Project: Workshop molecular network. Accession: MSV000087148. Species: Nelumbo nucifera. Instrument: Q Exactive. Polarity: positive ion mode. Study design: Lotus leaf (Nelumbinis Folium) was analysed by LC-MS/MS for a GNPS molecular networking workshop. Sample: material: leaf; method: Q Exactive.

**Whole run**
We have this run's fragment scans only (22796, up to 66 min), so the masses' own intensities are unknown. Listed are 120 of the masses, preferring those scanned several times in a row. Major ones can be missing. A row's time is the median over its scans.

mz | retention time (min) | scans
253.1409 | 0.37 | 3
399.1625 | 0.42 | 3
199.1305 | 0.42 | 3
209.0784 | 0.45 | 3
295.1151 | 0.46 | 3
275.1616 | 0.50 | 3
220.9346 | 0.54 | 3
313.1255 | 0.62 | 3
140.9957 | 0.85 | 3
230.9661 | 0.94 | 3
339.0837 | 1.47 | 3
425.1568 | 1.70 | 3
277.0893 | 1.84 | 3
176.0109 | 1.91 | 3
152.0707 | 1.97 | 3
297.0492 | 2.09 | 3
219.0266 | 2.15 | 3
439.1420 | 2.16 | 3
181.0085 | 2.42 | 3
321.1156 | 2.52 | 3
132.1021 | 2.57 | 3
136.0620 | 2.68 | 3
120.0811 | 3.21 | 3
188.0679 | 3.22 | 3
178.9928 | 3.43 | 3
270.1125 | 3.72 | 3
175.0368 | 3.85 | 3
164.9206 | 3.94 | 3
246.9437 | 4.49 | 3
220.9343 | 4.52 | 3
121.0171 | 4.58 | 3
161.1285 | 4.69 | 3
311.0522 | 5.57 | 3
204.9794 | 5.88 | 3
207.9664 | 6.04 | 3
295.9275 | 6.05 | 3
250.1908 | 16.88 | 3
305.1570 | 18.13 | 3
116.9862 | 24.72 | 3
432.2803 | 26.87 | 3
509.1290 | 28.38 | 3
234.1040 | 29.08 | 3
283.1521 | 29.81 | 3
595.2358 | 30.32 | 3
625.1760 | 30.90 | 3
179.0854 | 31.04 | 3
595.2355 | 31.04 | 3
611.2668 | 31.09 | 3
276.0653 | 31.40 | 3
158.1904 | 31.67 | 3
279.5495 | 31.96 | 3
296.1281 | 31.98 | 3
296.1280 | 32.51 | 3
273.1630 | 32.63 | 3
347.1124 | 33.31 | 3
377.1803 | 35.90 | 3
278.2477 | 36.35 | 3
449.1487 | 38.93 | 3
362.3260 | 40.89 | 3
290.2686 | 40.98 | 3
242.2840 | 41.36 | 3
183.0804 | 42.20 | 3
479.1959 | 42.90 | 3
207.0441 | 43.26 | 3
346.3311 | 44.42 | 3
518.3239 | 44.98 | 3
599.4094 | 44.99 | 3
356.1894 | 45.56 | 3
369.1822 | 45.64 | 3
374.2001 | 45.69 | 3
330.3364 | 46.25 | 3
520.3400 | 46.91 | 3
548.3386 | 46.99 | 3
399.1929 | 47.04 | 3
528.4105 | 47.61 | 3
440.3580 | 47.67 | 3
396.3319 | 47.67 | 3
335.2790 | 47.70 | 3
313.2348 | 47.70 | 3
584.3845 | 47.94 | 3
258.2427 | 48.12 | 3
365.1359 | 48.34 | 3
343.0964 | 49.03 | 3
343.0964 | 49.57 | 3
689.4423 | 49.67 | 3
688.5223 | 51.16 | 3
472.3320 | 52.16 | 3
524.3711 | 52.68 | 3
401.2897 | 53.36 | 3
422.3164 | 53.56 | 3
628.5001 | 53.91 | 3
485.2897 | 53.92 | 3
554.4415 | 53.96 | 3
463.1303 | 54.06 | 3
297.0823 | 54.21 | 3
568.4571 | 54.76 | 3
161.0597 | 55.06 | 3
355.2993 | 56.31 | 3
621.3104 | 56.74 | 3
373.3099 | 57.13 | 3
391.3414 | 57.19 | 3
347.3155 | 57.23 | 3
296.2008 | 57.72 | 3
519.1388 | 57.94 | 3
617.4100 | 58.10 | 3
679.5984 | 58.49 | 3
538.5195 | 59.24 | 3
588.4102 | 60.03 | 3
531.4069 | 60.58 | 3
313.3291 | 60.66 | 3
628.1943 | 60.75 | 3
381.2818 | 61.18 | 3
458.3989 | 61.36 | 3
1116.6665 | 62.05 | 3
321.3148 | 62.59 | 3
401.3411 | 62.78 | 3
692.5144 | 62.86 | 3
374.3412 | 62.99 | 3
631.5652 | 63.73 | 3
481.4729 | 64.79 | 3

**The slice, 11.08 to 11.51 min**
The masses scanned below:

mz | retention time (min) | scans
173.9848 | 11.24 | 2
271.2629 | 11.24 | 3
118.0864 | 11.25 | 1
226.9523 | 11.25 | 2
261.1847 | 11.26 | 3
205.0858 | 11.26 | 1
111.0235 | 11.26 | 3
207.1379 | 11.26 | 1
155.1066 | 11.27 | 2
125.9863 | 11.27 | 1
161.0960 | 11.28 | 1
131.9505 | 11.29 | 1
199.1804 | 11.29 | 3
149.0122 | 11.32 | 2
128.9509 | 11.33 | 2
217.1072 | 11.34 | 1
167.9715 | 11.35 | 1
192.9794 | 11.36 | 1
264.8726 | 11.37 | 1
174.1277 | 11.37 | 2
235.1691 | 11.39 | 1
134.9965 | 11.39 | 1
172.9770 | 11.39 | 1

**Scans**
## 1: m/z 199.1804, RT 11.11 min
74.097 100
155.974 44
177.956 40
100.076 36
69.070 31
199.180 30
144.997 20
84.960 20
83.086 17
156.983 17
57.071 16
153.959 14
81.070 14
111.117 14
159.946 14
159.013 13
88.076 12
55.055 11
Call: Tentative composition C11H23N2O+. (p = 0.58).
Peak formulas, by exact mass: m/z 55.055 C4H7+ (loss of C7H16N2O); m/z 57.071 C4H9+ (loss of C7H14N2O); m/z 69.070 C5H9+ (loss of C6H14N2O); m/z 74.097 C4H12N+ (loss of C7H11NO); m/z 81.070 C6H9+ (loss of C5H14N2O); m/z 83.086 C6H11+ (loss of C5H12N2O); m/z 88.076 C4H10NO+ (loss of C7H13N); m/z 100.076 C5H10NO+ (loss of C6H13N); m/z 111.117 C8H15+ (loss of C3H8N2O); m/z 199.180 precursor

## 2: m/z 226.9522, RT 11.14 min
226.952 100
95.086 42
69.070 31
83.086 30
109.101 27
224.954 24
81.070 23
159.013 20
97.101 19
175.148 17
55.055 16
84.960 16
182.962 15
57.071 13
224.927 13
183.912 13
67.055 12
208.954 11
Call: Mass differences fit CO2 to 182.962. No formula scored well. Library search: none.

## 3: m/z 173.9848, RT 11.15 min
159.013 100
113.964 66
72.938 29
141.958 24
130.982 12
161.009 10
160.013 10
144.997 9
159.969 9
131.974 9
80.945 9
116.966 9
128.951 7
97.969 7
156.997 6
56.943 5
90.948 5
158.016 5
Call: Likely inorganic or metal-containing ion. (p = 0.80)

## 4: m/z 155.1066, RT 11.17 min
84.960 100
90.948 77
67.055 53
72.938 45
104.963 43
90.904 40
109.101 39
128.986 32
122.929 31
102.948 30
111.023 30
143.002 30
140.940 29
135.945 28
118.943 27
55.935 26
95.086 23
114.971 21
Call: C9H15O2+; most likely C9H14O2 as [M+H]+. No structure assigned. Much of the strong signal is not assigned to this ion.

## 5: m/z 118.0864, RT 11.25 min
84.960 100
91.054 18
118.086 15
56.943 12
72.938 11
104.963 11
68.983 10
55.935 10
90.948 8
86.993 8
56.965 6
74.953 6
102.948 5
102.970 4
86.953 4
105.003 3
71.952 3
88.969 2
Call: Tentative composition C5H12NO2+. The call may need more than this one scan. Much of the strong signal is not assigned to this ion.

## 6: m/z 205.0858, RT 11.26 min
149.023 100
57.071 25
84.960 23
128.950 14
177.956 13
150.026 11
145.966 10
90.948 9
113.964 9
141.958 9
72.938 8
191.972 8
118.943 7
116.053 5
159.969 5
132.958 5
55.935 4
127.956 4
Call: Ion formula C12H13O3+; adduct and structure open. (p = 0.97).
Peak formulas, by exact mass: m/z 57.071 C4H9+ (loss of C8H4O3); m/z 149.023 C8H5O3+ (loss of C4H8)
Ranked candidates: Monobutyl phthalate, CCCCOC(=O)c1ccccc1C(=O)O as [M+H-H2O]+ 0.25; 3-ethyl-2,3-dihydrofuro[2,3-h][1,4]benzodioxine, CCC1COc2c(ccc3occc23)O1 as [M+H]+ 0.03; something else 0.72

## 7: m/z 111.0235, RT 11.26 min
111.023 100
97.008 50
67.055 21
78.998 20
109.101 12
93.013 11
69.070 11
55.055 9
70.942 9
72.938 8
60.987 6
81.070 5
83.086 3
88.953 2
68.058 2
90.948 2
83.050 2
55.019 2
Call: Mass differences fit H2O to 93.013, CH4O to 78.998. No formula scored well. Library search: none.

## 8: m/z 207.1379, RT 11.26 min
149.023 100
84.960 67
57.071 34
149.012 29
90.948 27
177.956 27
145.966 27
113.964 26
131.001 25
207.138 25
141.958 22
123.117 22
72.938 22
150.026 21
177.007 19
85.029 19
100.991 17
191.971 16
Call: Tentative composition C13H19O2+. The call may need more than this one scan. Much of the strong signal is not assigned to this ion.

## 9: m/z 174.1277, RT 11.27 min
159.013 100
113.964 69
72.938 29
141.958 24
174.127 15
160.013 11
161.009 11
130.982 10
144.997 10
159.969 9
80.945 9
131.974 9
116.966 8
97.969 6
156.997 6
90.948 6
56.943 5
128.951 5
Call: Tentative composition C12H16N+. The call may need more than this one scan. Much of the strong signal is not assigned to this ion.

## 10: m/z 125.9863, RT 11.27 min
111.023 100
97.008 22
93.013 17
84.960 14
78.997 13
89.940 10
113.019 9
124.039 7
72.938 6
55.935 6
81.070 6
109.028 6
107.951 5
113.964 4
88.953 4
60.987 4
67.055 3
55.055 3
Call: Likely calcium adduct ion: CaC3H4NO2+. (p = 0.60)

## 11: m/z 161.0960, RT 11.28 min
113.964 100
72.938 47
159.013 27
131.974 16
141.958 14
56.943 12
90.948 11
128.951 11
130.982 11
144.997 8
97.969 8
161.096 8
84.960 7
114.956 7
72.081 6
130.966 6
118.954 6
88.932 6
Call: Likely inorganic or metal-containing ion. (p = 0.80)

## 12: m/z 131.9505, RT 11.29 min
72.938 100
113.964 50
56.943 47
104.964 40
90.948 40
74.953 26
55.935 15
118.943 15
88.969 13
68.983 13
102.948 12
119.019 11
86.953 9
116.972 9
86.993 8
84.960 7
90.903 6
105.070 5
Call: Likely inorganic or metal-containing ion. (p = 0.80)

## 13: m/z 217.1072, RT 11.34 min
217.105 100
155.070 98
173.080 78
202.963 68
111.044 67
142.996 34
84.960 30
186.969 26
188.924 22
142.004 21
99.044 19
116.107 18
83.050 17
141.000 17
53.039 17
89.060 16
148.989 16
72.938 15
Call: By mass alone: 111.044 C6H7O2+, 99.044 C5H7O2+, 89.060 C4H9O2+, 83.050 C5H7O+. No formula scored well. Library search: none.

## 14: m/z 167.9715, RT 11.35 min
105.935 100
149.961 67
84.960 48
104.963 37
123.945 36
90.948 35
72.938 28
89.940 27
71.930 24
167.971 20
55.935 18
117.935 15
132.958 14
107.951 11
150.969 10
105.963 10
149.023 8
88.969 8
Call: Likely inorganic or metal-containing ion. (p = 0.80)

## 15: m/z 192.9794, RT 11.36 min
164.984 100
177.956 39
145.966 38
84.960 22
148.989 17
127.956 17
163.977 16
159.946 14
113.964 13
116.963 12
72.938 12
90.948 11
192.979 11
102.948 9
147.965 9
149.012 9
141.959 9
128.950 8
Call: Likely inorganic or metal-containing ion. (p = 0.80)

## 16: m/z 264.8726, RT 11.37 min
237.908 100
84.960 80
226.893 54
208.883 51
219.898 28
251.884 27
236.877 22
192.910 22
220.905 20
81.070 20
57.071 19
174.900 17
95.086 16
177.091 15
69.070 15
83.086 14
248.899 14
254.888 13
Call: Likely inorganic or metal-containing ion. (p = 0.80)

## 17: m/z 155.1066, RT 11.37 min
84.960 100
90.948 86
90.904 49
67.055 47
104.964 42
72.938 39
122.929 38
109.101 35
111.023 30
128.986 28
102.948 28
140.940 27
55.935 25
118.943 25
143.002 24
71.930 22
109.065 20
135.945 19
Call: C9H15O2+; most likely C9H14O2 as [M+H]+. No structure assigned. Much of the strong signal is not assigned to this ion.

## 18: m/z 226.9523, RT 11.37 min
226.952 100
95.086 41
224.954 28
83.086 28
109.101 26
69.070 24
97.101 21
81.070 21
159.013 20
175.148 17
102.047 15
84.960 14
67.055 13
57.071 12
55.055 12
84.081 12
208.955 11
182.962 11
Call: Mass differences fit CO2 to 182.962. No formula scored well. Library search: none.

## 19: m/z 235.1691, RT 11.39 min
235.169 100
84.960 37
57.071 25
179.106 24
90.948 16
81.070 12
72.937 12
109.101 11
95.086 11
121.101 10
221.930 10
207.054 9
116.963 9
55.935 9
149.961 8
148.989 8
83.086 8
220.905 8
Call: Ion formula C15H23O2+; adduct and structure open.

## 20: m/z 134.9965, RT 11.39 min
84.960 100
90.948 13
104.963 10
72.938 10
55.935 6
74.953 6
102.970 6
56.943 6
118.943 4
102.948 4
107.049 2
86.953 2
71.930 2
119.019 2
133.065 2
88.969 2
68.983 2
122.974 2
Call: Likely inorganic or metal-containing ion. (p = 0.80)

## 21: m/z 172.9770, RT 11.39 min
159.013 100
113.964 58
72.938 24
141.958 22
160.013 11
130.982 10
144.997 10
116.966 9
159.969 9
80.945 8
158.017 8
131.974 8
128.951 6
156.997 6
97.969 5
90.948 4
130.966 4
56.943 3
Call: Likely inorganic or metal-containing ion. (p = 0.80)

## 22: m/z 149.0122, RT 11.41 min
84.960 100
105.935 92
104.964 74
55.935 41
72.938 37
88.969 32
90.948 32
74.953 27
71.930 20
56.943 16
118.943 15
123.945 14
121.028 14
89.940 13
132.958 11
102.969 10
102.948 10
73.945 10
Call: Likely inorganic or metal-containing ion. (p = 0.80)

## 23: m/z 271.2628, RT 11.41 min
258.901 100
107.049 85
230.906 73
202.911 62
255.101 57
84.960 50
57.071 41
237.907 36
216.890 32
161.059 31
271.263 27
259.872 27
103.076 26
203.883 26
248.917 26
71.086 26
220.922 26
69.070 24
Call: C17H35O2+; most likely C17H34O2 as [M+H]+. No structure assigned. Much of the strong signal is not assigned to this ion.

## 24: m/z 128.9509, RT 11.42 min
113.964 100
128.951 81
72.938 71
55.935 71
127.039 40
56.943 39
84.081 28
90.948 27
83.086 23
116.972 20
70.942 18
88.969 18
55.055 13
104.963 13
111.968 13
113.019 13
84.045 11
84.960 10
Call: Likely inorganic or metal-containing ion. (p = 0.80)

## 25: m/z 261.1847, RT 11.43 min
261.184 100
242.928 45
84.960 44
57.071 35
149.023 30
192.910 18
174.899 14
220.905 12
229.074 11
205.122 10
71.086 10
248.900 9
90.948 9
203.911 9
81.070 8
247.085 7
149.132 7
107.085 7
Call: Mass differences fit C4H8 to 205.122. By mass alone: 149.132 C11H17+, 107.085 C8H11+, 81.070 C6H9+, 71.086 C5H11+. No formula scored well. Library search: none.

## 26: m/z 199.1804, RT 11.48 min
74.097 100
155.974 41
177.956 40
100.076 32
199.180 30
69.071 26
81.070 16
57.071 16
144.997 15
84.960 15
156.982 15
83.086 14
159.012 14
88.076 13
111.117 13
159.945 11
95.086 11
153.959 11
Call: Tentative composition C11H23N2O+. (p = 0.60).
Peak formulas, by exact mass: m/z 57.071 C4H9+ (loss of C7H14N2O); m/z 69.071 C5H9+ (loss of C6H14N2O); m/z 74.097 C4H12N+ (loss of C7H11NO); m/z 81.070 C6H9+ (loss of C5H14N2O); m/z 83.086 C6H11+ (loss of C5H12N2O); m/z 88.076 C4H10NO+ (loss of C7H13N); m/z 95.086 C7H11+ (loss of C4H12N2O); m/z 100.076 C5H10NO+ (loss of C6H13N); m/z 111.117 C8H15+ (loss of C3H8N2O); m/z 199.180 precursor

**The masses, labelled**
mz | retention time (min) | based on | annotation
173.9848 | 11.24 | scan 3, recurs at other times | probably an inorganic or metal-containing ion (perhaps background, or a peak's tail)
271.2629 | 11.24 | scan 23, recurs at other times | probably C17H34O2 [M+H]+ (the spectrum may be mixed) (perhaps background, or a peak's tail)
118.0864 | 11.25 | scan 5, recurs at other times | tentatively C5H12NO2+ (the spectrum may be mixed) (perhaps background, or a peak's tail)
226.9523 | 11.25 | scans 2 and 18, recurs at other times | unassigned (perhaps background, or a peak's tail)
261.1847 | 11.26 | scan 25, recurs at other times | unassigned (perhaps background, or a peak's tail)
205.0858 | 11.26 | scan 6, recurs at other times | C12H13O3+ (perhaps background, or a peak's tail)
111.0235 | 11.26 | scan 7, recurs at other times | unassigned (perhaps background, or a peak's tail)
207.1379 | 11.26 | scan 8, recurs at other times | tentatively C13H19O2+ (the spectrum may be mixed) (perhaps background, or a peak's tail)
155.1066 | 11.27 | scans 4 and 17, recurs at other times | probably C9H14O2 [M+H]+ (the spectrum may be mixed) (perhaps background, or a peak's tail)
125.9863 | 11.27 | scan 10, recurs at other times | probably a calcium adduct ion (perhaps background, or a peak's tail)
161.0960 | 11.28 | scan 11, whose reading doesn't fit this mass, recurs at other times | unassigned (perhaps background, or a peak's tail)
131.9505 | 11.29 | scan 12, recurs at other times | probably an inorganic or metal-containing ion (perhaps background, or a peak's tail)
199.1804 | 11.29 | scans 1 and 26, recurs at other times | tentatively C11H23N2O+ (perhaps background, or a peak's tail)
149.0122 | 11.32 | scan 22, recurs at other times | probably an inorganic or metal-containing ion (perhaps background, or a peak's tail)
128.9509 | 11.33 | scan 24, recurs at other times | probably an inorganic or metal-containing ion (perhaps background, or a peak's tail)
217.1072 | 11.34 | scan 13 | unassigned
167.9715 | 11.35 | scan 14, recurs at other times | probably an inorganic or metal-containing ion (perhaps background, or a peak's tail)
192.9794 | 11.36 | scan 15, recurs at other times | probably an inorganic or metal-containing ion (perhaps background, or a peak's tail)
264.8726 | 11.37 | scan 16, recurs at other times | probably an inorganic or metal-containing ion (perhaps background, or a peak's tail)
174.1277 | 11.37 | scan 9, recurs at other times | tentatively C12H16N+ (the spectrum may be mixed) (perhaps background, or a peak's tail)
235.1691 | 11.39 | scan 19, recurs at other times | probably C15H23O2+ (perhaps background, or a peak's tail)
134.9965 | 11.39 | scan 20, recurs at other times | probably an inorganic or metal-containing ion (perhaps background, or a peak's tail)
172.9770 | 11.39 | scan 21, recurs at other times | probably an inorganic or metal-containing ion (perhaps background, or a peak's tail)